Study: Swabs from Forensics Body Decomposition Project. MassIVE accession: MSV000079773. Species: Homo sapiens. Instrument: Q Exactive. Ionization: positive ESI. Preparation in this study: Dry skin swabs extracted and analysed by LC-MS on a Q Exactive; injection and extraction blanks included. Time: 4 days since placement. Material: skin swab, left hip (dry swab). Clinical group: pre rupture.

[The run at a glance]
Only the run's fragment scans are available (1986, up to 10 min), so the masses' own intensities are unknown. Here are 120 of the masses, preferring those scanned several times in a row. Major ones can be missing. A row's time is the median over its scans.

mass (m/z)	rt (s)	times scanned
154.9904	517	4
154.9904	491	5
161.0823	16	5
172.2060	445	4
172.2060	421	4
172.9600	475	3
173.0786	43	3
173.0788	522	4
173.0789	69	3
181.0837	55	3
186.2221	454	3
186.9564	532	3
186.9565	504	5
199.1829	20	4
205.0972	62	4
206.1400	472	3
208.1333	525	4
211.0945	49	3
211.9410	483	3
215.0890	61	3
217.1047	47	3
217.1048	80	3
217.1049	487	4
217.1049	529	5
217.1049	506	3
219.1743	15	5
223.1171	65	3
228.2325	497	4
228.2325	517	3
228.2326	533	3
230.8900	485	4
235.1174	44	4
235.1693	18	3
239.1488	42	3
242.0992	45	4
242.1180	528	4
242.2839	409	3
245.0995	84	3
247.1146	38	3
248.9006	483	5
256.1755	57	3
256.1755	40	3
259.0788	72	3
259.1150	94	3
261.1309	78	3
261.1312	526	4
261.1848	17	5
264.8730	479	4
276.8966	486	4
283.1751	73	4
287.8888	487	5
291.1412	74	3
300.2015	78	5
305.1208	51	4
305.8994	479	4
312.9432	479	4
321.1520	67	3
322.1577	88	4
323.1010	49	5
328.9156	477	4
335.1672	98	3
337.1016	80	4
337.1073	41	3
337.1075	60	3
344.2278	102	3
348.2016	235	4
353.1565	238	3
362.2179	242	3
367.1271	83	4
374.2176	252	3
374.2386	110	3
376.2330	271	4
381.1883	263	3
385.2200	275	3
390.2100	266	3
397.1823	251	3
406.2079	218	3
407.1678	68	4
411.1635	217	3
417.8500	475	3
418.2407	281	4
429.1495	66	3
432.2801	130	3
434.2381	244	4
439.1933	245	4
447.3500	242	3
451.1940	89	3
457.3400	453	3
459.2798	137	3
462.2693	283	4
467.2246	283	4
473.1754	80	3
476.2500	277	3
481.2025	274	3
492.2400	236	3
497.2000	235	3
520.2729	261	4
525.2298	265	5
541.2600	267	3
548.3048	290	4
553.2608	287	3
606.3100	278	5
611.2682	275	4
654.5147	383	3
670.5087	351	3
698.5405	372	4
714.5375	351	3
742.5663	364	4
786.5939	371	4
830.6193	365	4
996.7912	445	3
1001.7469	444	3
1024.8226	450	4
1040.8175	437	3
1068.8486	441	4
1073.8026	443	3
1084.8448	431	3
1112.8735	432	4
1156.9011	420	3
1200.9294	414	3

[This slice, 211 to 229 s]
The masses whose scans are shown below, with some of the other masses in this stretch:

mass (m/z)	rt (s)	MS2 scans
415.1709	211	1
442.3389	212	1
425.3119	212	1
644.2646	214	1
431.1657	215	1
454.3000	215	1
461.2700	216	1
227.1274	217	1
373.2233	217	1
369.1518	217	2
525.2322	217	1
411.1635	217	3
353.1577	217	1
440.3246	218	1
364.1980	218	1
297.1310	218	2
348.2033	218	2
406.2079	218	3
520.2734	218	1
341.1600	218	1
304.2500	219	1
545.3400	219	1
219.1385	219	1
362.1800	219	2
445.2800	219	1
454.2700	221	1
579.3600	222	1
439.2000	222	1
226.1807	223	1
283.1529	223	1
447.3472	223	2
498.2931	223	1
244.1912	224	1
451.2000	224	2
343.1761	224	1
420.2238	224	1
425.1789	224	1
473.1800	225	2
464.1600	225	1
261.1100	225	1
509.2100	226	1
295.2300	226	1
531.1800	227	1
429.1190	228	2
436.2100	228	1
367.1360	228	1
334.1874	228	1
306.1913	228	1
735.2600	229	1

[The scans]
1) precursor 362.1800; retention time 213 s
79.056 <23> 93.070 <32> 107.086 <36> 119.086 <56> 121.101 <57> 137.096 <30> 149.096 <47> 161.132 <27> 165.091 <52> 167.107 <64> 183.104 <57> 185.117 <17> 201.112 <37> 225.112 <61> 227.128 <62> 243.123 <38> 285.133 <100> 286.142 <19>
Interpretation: Fragments: 285.133 C14H21O6+, 227.128 C12H19O4+, 225.112 C12H17O4+, 167.107 C10H15O2+. Tentative composition C16H28NO8+. (p = 0.90)

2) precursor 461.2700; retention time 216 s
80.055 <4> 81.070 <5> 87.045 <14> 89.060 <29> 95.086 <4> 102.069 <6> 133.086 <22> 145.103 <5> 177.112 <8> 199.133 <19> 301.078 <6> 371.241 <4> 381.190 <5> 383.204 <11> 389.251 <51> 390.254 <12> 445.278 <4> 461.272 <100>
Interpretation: Low-mass fragments fit 95.086 C7H11+, 89.060 C4H9O2+, 87.045 C4H7O2+, 81.070 C6H9+. Commonly read as 89.060 (polyethylene glycol unit), though other structures fit.

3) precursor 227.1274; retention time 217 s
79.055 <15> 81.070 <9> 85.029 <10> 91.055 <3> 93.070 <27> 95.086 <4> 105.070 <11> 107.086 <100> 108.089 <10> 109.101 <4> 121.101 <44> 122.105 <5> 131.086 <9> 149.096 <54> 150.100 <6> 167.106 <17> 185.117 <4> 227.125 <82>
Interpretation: Precursor loses C2H4O2 to 167.106. Low-mass fragments fit 121.101 C9H13+, 107.086 C8H11+, 105.070 C8H9+, 93.070 C7H9+, 79.055 C6H7+. Ranked ion formulas (unconfirmed): C12H19O4+, score 0.74. If right, neutral C12H18O4, [M+H]+. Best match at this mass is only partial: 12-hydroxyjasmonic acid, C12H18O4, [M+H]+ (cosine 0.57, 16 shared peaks). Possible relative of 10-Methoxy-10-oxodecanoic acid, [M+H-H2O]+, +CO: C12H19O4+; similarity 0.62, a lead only.

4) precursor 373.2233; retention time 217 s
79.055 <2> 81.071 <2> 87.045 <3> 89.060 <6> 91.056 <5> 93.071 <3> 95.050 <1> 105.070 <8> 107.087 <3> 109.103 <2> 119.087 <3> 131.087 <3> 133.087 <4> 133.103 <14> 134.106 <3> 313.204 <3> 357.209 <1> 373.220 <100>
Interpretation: Precursor loses C2H4O2 to 313.204. Low-mass fragments fit 105.070 C8H9+, 89.060 C4H9O2+. Commonly read as 89.060 (polyethylene glycol unit), though other structures fit.

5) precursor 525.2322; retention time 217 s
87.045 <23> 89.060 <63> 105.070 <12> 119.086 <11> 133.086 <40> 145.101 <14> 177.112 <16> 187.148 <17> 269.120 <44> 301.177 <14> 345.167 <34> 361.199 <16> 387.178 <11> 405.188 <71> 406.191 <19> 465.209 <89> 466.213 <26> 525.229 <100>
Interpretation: Peaks explained: 465.209 C22H34NaO9+, 405.188 C20H30NaO7+, 345.167 C18H26NaO5+, 187.148 C14H19+, 89.060 C4H9O2+, 87.045 C4H7O2+. Tentative composition C24H38NaO11+. (p = 0.63)

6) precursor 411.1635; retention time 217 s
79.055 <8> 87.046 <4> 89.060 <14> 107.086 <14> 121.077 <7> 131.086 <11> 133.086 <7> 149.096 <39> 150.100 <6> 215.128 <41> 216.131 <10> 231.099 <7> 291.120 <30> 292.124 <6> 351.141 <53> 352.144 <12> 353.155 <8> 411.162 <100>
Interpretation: Tentative composition C18H28NaO9+. (p = 0.59)

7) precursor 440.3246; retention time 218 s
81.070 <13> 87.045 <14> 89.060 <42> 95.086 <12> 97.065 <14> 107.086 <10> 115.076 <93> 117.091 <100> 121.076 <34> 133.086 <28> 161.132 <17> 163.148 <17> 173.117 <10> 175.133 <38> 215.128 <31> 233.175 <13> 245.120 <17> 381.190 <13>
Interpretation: Low-mass fragments fit 161.132 C12H17+, 121.076 C7H9N2+, 117.091 C6H13O2+, 115.076 C6H11O2+, 89.060 C4H9O2+. Commonly read as 89.060 (polyethylene glycol unit), though other structures fit.

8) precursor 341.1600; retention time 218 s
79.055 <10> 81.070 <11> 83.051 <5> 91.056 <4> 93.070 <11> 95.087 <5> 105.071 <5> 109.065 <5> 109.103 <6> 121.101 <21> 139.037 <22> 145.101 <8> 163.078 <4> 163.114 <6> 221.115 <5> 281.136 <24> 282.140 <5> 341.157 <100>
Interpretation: Low-mass fragments fit 145.101 C11H13+, 121.101 C9H13+, 93.070 C7H9+, 81.070 C6H9+, 79.055 C6H7+.

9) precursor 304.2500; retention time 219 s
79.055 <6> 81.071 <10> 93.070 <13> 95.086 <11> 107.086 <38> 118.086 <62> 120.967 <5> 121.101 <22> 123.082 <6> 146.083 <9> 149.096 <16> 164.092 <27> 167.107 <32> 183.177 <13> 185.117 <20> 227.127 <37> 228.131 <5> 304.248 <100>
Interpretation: Low-mass fragments fit 118.086 C5H12NO2+, 95.086 C7H11+, 93.070 C7H9+, 79.055 C6H7+.

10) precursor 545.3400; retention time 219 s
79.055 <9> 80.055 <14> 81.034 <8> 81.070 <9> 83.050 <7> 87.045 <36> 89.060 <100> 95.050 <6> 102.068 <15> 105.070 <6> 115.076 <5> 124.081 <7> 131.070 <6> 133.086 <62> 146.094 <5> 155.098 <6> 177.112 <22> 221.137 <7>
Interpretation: Low-mass fragments fit 89.060 C4H9O2+, 87.045 C4H7O2+, 81.070 C6H9+, 81.034 C5H5O+, 79.055 C6H7+. Commonly read as 89.060 (polyethylene glycol unit), though other structures fit.

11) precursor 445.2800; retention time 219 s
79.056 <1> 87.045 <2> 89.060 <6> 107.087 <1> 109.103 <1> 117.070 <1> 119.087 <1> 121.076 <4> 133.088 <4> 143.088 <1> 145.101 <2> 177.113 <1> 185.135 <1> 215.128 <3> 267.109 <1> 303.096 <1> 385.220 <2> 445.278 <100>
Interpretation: Low-mass fragments fit 145.101 C11H13+, 121.076 C7H9N2+, 117.070 C9H9+, 89.060 C4H9O2+, 87.045 C4H7O2+. Commonly read as 89.060 (polyethylene glycol unit), though other structures fit.

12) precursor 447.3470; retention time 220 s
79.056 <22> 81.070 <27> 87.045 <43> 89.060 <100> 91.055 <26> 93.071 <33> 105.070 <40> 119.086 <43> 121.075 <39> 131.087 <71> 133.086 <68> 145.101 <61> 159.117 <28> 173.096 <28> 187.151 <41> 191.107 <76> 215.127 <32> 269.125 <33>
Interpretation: Low-mass fragments fit 145.101 C11H13+, 119.086 C9H11+, 105.070 C8H9+, 89.060 C4H9O2+, 87.045 C4H7O2+. Commonly read as 89.060 (polyethylene glycol unit), though other structures fit.

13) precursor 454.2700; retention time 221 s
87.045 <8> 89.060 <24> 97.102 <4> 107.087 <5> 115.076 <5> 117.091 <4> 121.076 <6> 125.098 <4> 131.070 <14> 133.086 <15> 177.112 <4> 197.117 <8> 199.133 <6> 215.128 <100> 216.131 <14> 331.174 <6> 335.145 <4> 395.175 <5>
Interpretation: Low-mass fragments fit 121.076 C7H9N2+, 115.076 C6H11O2+, 89.060 C4H9O2+, 87.045 C4H7O2+. Commonly read as 89.060 (polyethylene glycol unit), though other structures fit.

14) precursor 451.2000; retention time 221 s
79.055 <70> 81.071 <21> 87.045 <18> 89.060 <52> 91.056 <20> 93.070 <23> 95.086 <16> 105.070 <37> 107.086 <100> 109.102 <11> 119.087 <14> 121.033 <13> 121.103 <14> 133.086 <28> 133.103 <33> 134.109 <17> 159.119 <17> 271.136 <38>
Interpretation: Precursor loses C6H12O6 to 271.136. Assigned ions: 107.086 C8H11+, 89.060 C4H9O2+, 79.055 C6H7+. Tentative composition C20H35O9S+. (p = 0.88)

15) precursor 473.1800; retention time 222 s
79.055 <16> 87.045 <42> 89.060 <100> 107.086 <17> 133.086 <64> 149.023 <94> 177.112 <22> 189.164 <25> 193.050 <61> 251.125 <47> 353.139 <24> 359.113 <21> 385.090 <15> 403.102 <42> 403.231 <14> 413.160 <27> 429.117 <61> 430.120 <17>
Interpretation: Precursor loses C2H4O2 to 413.160. Tentative composition C20H34NaO9S+. Another ion of the same compound would help confirm this. (p = 0.83)

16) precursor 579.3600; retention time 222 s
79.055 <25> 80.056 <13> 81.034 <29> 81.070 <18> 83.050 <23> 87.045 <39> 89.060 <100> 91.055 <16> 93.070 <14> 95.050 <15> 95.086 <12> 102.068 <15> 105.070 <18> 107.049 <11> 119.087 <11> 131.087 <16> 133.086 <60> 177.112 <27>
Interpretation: Low-mass fragments fit 89.060 C4H9O2+, 87.045 C4H7O2+, 83.050 C5H7O+, 81.034 C5H5O+, 79.055 C6H7+. Commonly read as 89.060 (polyethylene glycol unit), though other structures fit.

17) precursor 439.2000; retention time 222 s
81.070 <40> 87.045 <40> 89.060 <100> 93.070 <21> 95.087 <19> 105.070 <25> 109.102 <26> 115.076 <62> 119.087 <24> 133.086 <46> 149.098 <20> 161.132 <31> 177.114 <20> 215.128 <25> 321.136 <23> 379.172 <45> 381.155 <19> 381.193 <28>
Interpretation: Low-mass fragments fit 161.132 C12H17+, 115.076 C6H11O2+, 89.060 C4H9O2+, 87.045 C4H7O2+, 81.070 C6H9+. Commonly read as 89.060 (polyethylene glycol unit), though other structures fit.

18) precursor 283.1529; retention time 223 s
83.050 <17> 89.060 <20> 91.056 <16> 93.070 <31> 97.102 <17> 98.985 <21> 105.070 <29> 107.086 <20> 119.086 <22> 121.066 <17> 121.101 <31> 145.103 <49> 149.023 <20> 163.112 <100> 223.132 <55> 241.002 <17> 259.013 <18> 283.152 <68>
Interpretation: Precursor loses C2H4O2 to 223.132, C6H10O5 to 121.101. Low-mass fragments fit 121.101 C9H13+, 119.086 C9H11+, 107.086 C8H11+, 105.070 C8H9+, 93.070 C7H9+.

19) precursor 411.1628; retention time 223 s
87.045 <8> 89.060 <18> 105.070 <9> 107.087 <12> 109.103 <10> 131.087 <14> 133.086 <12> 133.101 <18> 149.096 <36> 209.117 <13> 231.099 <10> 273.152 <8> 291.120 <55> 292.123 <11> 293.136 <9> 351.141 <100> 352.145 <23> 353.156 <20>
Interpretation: Precursor loses C2H4O2 to 351.141, C6H12O6 to 231.099. Low-mass fragments fit 105.070 C8H9+, 89.060 C4H9O2+, 87.045 C4H7O2+. Commonly read as 89.060 (polyethylene glycol unit), though other structures fit.

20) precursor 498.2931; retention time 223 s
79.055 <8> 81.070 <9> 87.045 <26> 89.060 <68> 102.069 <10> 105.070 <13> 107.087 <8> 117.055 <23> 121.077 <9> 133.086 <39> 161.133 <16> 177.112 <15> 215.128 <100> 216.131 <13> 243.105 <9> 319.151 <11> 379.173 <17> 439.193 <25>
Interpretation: Assigned product ions: 215.128 C11H19O4+, 89.060 C4H9O2+, 87.045 C4H7O2+. C22H44NO11+; most likely C22H40O11 as [M+NH4]+. No structure assigned. (p = 0.78)

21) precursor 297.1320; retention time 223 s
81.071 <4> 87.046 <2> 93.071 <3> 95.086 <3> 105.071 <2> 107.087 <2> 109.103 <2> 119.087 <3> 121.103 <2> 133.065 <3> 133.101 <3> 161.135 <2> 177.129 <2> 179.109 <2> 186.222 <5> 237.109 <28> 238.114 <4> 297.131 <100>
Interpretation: Tentative composition C13H22NaO6+. Another ion of the same compound would help confirm this. (p = 0.88)

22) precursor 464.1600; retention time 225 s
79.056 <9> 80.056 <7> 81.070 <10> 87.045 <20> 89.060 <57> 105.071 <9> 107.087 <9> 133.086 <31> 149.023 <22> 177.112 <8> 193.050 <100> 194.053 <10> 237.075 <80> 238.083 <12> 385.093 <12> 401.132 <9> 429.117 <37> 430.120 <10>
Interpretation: Low-mass fragments fit 89.060 C4H9O2+, 87.045 C4H7O2+, 81.070 C6H9+. Commonly read as 89.060 (polyethylene glycol unit), though other structures fit.

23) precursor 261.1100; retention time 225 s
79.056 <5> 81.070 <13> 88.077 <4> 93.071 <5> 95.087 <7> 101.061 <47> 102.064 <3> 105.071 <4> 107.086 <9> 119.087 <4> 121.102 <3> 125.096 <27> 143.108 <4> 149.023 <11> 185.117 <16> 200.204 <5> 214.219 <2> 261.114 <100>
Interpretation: Low-mass fragments fit 143.108 C8H15O2+, 125.096 C8H13O+, 121.102 C9H13+, 107.086 C8H11+, 81.070 C6H9+.

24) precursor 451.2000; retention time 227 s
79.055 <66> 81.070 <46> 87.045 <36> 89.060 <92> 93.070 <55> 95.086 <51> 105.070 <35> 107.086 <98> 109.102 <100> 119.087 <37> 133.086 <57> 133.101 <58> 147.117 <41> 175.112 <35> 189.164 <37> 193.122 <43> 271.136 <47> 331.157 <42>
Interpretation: Precursor loses C6H12O6 to 271.136. Assigned product ions: 109.102 C8H13+, 107.086 C8H11+, 95.086 C7H11+, 93.070 C7H9+, 89.060 C4H9O2+, 79.055 C6H7+. Tentative composition C20H35O9S+. (p = 0.88)

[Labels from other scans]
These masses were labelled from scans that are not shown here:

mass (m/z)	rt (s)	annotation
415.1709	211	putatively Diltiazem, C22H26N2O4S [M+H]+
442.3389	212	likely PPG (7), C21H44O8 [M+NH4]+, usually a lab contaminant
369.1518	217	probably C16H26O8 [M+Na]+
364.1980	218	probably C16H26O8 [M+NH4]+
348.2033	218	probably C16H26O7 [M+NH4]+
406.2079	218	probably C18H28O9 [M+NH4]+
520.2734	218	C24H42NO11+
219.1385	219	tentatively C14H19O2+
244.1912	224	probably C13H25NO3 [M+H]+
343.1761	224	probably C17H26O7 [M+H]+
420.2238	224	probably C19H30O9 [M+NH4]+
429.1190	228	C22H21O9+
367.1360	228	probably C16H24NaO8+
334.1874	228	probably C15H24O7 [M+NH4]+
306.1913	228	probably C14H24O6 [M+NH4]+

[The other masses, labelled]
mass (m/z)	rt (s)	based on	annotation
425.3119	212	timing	probably [M+H]+ of the molecule that gives 442.3389 (likely PPG (7)), usually a lab contaminant
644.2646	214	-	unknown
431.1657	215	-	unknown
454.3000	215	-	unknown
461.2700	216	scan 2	unknown
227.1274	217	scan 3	unknown
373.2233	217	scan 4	unknown
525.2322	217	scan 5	tentatively C24H38NaO11+
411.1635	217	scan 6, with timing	probably [M+Na]+ of the molecule that gives 406.2079 (C18H28O9)
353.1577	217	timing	probably [M+Na]+ of the molecule that gives 348.2033 (C16H26O7)
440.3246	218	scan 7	unknown
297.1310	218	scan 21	tentatively C13H22NaO6+
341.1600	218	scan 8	unknown
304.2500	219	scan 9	unknown
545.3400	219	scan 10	unknown
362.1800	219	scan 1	tentatively C16H28NO8+
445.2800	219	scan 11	unknown
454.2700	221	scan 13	unknown
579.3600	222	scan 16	unknown
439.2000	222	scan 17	unknown
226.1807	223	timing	probably [M+H-H2O]+ of the molecule that gives 244.1912 (C13H25NO3)
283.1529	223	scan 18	unknown
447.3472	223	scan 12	unknown
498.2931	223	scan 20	probably C22H40O11 [M+NH4]+
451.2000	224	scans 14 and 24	tentatively C20H35O9S+
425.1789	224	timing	probably [M+Na]+ of the molecule that gives 420.2238 (C19H30O9)
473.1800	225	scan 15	tentatively C20H34NaO9S+
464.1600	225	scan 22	unknown
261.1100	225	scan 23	unknown
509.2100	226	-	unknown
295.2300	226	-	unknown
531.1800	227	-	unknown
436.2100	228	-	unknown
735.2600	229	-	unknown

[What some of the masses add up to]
- At 212 s, 2 masses probably come from one molecule, likely PPG (7) (C21H44O8), usually a lab contaminant: 442.3389 [M+NH4]+ and 425.3119 [M+H]+.
- At 218 s, 2 masses probably come from one molecule, C16H26O7: 348.2033 [M+NH4]+ and 353.1577 [M+Na]+.
- At 218 s, 2 masses probably come from one molecule, C18H28O9: 406.2079 [M+NH4]+ and 411.1635 [M+Na]+.
- At 224 s, 2 masses probably come from one molecule, C13H25NO3: 244.1912 [M+H]+ and 226.1807 [M+H-H2O]+.
- At 224 s, 2 masses probably come from one molecule, C19H30O9: 420.2238 [M+NH4]+ and 425.1789 [M+Na]+.